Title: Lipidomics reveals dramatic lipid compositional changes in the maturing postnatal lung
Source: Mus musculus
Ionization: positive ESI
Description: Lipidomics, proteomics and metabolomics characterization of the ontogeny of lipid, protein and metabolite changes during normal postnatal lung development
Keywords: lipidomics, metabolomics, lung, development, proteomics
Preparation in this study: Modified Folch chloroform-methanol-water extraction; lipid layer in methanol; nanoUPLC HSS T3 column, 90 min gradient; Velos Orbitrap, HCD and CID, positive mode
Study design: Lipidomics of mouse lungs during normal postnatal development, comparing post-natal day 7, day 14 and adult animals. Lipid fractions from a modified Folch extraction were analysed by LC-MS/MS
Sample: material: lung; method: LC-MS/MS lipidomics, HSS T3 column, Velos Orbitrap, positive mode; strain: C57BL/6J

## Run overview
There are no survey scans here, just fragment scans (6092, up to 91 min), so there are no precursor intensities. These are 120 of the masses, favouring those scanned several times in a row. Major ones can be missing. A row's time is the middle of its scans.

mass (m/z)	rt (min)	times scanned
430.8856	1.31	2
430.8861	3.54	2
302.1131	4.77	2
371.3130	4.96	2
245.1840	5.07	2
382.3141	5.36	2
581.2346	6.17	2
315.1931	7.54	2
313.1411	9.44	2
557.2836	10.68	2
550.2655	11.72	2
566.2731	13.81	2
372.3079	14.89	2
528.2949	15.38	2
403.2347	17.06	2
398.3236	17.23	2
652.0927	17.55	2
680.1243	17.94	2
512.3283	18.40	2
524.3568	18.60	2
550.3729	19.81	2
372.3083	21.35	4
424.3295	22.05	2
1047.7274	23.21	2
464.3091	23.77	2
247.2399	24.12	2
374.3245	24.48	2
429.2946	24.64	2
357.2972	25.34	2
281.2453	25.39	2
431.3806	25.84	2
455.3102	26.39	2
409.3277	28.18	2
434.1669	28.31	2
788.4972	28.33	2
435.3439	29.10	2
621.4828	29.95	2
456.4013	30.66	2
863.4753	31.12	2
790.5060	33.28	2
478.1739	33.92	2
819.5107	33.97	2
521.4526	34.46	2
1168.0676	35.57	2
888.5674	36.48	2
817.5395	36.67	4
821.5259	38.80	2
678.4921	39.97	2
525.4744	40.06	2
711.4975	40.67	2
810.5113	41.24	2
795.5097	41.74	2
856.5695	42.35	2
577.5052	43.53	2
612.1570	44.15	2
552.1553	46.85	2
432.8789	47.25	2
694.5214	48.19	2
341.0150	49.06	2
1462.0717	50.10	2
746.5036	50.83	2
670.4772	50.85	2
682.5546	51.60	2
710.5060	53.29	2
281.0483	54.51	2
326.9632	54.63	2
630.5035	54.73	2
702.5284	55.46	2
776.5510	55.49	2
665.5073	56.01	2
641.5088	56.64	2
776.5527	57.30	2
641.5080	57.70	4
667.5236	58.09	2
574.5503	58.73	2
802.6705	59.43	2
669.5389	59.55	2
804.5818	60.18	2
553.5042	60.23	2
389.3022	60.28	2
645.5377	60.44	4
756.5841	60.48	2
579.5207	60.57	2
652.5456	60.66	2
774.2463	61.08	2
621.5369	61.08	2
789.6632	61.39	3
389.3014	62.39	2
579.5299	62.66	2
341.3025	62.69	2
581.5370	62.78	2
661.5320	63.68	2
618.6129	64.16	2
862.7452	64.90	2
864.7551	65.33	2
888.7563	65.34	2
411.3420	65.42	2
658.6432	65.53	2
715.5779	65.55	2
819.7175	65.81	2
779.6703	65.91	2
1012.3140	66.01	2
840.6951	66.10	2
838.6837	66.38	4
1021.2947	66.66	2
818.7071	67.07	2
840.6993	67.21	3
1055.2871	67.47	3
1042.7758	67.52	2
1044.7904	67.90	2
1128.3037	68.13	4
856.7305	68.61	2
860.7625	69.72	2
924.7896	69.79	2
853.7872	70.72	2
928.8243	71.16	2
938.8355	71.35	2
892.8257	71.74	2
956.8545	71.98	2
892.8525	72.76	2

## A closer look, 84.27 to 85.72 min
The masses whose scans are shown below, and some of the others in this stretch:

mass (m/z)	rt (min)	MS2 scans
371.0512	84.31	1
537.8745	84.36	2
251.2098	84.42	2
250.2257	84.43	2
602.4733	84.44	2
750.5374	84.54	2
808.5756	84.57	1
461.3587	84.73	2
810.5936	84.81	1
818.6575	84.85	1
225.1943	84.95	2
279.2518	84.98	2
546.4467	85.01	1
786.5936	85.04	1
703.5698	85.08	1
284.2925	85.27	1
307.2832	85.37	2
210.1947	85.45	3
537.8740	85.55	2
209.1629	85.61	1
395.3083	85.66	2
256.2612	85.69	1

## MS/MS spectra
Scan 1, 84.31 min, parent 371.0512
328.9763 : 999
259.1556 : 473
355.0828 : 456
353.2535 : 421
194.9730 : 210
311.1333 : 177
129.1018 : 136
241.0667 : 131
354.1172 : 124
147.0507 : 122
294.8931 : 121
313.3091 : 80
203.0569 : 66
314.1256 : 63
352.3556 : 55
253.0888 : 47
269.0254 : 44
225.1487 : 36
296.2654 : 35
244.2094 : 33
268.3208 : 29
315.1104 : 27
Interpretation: Likely metal adduct ion. This scan alone may not settle the call. (p = 0.76)

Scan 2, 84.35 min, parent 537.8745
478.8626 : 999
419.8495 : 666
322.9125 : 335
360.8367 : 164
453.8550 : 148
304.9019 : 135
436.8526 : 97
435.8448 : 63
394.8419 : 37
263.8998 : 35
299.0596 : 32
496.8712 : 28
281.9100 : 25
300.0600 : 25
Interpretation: Likely inorganic or metal-containing ion. (p = 0.80)

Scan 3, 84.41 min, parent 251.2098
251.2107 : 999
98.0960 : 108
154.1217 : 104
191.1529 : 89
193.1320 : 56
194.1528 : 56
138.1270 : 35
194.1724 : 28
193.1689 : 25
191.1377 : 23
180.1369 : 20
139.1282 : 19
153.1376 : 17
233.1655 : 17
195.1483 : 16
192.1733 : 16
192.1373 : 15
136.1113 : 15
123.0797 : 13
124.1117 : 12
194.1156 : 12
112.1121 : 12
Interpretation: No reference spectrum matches. Candidate ion formulas, none certain: C15H27N2O+, score 0.49. Mass differences fit C4H8 to 195.1483, C3H9N to 192.1373. Small ions: 154.1217 C9H16NO+, 153.1376 C9H17N2+, 138.1270 C9H16N+, 136.1113 C9H14N+, 124.1117 C8H14N+, 123.0797 C8H11O+, 112.1121 C7H14N+, 98.0960 C6H12N+.

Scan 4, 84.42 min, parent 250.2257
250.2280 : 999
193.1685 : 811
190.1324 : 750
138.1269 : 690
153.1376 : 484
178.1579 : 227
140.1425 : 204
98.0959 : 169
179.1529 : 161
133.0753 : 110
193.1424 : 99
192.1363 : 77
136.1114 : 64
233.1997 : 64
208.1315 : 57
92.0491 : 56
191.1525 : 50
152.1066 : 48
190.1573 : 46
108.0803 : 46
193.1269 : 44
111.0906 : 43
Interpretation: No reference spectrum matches. Formula: undetermined. Small ions: 153.1376 C9H17N2+, 140.1425 C9H18N+, 138.1269 C9H16N+, 136.1114 C9H14N+, 111.0906 C6H11N2+, 108.0803 C7H10N+, 98.0959 C6H12N+, 92.0491 C6H6N+.

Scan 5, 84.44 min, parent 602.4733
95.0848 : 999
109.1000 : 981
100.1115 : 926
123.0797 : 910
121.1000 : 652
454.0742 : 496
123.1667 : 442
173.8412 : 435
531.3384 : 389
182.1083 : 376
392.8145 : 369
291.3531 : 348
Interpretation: Ion formula probably C37H64NO5+. (p = 0.74).
Candidates for C37H63NO5 [M+H]+, with the chance of each:
- 0.10 COC1CC23COCC(C)(C1OCC(C)(N)C(C)C)C2CCC1C3=CCC2(C)C(C(=O)O)C(C)(C(C)C(C)C)CCC12C
- 0.90 none of these
Assigned peaks:
- m/z 182.1083 C14H14+•
- m/z 123.0797 C8H11O+
- m/z 121.1000 C9H13+
- m/z 109.1000 C8H13+
- m/z 100.1115 C6H14N+
- m/z 95.0848 C7H11+

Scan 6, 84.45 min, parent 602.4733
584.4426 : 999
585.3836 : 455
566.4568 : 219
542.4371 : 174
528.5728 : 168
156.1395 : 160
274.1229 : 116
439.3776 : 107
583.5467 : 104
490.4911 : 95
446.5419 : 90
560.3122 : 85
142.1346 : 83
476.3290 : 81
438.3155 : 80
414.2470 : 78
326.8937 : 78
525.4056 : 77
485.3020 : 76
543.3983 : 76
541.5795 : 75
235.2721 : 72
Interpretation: Ion formula probably C37H64NO5+. This scan alone may not settle the call.

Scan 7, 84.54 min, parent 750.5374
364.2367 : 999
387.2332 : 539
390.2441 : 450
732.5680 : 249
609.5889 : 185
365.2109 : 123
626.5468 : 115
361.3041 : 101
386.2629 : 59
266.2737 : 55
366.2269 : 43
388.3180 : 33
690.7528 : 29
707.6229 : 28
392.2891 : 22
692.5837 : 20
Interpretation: Tentatively the lipid PE 38:4 (C43H78NO8P, [M+H-H2O]+). (p = 0.58).
Assigned peaks:
- m/z 626.5468 C41H72NO3+
- m/z 386.2629 C17H41NO6P+

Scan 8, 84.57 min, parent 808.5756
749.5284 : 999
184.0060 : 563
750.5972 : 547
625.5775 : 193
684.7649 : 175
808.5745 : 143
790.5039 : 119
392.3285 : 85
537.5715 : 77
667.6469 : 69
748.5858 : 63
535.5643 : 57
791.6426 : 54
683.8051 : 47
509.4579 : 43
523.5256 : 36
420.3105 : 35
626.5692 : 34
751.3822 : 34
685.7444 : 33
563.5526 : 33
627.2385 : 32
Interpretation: Tentatively the lipid PC 36:2 (C44H84NO8P, [M+Na]+). Another ion of the same compound would help confirm this. (p = 0.65).
Assigned peaks:
- m/z 808.5745 precursor
- m/z 749.5284 C41H77NNaO7P+•
- m/z 392.3285 C28H42N+

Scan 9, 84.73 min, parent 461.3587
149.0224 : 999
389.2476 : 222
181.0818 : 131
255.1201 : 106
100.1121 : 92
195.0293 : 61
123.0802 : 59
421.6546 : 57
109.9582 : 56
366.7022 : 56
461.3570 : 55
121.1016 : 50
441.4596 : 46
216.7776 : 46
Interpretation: Ion C29H49O4+, likely [M+H]+ of C29H48O4; structure open. (p = 0.78). Likely class: Benzene and substituted derivatives.
Candidates for C29H48O4 [M+H]+, with the chance of each:
- 0.20 1-O-decyl 2-O-undecyl benzene-1,2-dicarboxylate, CCCCCCCCCCCOC(=O)c1ccccc1C(=O)OCCCCCCCCCC
- 0.07 2-henicosoxycarbonylbenzoic acid, CCCCCCCCCCCCCCCCCCCCCOC(=O)c1ccccc1C(=O)O
- 0.73 none of these
Assigned peaks:
- m/z 461.3570 precursor
- m/z 149.0224 C8H5O3+
- m/z 123.0802 C8H11O+

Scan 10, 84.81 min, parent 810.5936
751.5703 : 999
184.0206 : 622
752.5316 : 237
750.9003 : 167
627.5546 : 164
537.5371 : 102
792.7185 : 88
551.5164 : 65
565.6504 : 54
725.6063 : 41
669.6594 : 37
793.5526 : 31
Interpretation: Ion formula probably C46H85NO8P+. This scan alone may not settle the call.

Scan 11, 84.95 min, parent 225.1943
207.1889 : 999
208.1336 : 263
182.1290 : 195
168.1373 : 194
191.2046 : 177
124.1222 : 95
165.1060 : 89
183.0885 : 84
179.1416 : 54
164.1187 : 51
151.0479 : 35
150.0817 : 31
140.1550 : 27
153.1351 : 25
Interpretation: Ion formula probably C13H25N2O+. Much of the strong signal is not assigned to this ion.

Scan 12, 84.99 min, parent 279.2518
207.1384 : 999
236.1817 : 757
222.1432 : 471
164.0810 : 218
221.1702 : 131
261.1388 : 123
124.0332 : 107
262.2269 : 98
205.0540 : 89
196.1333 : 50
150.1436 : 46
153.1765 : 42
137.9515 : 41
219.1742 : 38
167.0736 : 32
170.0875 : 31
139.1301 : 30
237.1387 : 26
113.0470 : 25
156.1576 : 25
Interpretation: Ion formula probably C16H31N4+. This scan alone may not settle the call. Much of the strong signal is not assigned to this ion.

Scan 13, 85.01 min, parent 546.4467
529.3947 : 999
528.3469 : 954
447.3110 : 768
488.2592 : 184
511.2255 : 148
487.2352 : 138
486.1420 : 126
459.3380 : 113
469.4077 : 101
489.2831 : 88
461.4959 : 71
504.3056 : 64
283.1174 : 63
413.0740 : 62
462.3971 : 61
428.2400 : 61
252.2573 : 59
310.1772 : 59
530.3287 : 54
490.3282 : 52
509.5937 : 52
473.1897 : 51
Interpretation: Ion formula probably C34H60NO4+. This scan alone may not settle the call. Much of the strong signal is not assigned to this ion.

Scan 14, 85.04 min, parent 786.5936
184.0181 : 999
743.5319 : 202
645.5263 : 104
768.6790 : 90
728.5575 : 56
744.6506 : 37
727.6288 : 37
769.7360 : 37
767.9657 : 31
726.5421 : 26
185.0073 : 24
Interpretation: Ion formula probably C44H85NO8P+. Much of the strong signal is not assigned to this ion.

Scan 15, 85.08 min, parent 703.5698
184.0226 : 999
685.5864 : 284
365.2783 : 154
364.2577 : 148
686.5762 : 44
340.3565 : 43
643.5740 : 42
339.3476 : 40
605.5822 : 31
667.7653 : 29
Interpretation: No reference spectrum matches. Candidate ion formulas, none certain: C39H80N2O6P+, score 0.19.

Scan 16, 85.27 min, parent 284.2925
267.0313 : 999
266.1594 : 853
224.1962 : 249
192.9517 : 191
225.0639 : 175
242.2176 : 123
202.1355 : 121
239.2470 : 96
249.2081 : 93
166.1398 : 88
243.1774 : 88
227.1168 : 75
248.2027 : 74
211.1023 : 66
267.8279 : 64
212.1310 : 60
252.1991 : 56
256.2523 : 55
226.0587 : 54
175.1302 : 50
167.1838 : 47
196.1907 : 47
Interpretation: Ion formula probably C18H38NO+. Much of the strong signal is not assigned to this ion.

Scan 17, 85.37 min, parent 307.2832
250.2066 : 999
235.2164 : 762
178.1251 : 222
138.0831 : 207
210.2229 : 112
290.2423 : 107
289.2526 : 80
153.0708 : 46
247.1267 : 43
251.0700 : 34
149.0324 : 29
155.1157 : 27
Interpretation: The ion is C18H35N4+. This scan alone may not settle the call. Much of the strong signal is not assigned to this ion.

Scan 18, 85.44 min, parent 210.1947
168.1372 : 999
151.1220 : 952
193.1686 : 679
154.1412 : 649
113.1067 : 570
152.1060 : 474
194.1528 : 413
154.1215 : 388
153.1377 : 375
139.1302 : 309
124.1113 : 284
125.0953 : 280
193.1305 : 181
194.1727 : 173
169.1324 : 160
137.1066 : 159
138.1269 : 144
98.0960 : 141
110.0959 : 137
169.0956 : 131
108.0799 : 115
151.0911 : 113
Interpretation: The ion is C12H24N3+. This scan alone may not settle the call. Much of the strong signal is not assigned to this ion.

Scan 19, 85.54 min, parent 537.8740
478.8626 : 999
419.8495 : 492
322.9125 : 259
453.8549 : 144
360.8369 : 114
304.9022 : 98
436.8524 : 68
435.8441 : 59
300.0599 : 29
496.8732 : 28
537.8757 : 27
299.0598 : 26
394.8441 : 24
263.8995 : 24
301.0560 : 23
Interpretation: Likely inorganic or metal-containing ion. (p = 0.80)

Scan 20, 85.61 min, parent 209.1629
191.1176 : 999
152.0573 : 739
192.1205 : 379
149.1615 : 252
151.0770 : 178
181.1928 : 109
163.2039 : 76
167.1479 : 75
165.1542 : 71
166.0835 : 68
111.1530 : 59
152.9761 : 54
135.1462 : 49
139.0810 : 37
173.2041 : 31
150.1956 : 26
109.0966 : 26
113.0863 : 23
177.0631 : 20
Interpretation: The ion is C12H21N2O+. This scan alone may not settle the call. Much of the strong signal is not assigned to this ion.

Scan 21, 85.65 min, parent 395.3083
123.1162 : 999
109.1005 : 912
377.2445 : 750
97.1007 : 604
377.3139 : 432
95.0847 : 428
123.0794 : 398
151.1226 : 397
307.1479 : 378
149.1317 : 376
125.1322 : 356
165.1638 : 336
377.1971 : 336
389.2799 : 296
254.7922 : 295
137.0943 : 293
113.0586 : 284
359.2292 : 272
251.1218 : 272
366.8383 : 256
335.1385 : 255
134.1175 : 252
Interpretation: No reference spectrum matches. Formula: undetermined. Small ions: 151.1226 C9H15N2+, 149.1317 C11H17+, 134.1175 C6H16NO2+, 125.1322 C9H17+, 123.1162 C9H15+, 109.1005 C8H13+, 97.1007 C7H13+, 95.0847 C7H11+.

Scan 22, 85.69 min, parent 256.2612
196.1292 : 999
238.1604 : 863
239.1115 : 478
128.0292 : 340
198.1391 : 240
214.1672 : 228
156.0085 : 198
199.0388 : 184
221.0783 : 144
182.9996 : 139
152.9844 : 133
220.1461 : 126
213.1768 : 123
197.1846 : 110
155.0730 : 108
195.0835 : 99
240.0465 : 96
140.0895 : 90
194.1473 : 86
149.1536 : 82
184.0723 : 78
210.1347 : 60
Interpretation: Ion formula probably C16H34NO+. Much of the strong signal is not assigned to this ion.

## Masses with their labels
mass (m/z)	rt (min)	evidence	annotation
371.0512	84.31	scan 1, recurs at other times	probably a metal adduct ion (perhaps background, or a peak's tail)
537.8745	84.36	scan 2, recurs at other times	probably an inorganic or metal-containing ion (perhaps background, or a peak's tail)
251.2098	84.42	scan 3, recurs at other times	not assigned (perhaps background, or a peak's tail)
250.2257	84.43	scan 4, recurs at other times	not assigned (perhaps background, or a peak's tail)
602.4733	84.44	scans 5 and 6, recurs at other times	tentatively C37H64NO5+ (perhaps background, or a peak's tail)
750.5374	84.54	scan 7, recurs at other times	tentatively PE 38:4, C43H78NO8P [M+H-H2O]+ (perhaps background, or a peak's tail)
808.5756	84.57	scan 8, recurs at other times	tentatively PC 36:2, C44H84NO8P [M+Na]+ (perhaps background, or a peak's tail)
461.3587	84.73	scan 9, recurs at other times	probably C29H48O4 [M+H]+ (perhaps background, or a peak's tail)
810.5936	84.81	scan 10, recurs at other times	tentatively C46H85NO8P+ (perhaps background, or a peak's tail)
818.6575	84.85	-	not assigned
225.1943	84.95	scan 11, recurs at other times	tentatively C13H25N2O+ (the spectrum may be mixed) (perhaps background, or a peak's tail)
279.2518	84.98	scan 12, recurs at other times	tentatively C16H31N4+ (the spectrum may be mixed) (perhaps background, or a peak's tail)
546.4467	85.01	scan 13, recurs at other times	tentatively C34H60NO4+ (the spectrum may be mixed) (perhaps background, or a peak's tail)
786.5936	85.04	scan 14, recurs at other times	tentatively C44H85NO8P+ (the spectrum may be mixed) (perhaps background, or a peak's tail)
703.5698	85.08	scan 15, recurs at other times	not assigned (perhaps background, or a peak's tail)
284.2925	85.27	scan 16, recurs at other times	tentatively C18H38NO+ (the spectrum may be mixed) (perhaps background, or a peak's tail)
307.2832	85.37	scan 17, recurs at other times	probably C18H35N4+ (the spectrum may be mixed) (perhaps background, or a peak's tail)
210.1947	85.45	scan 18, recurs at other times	probably C12H24N3+ (the spectrum may be mixed) (perhaps background, or a peak's tail)
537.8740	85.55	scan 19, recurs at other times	probably an inorganic or metal-containing ion (perhaps background, or a peak's tail)
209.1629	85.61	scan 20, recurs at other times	probably C12H21N2O+ (the spectrum may be mixed) (perhaps background, or a peak's tail)
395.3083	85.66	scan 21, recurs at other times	not assigned (perhaps background, or a peak's tail)
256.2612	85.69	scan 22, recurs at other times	tentatively C16H34NO+ (the spectrum may be mixed) (perhaps background, or a peak's tail)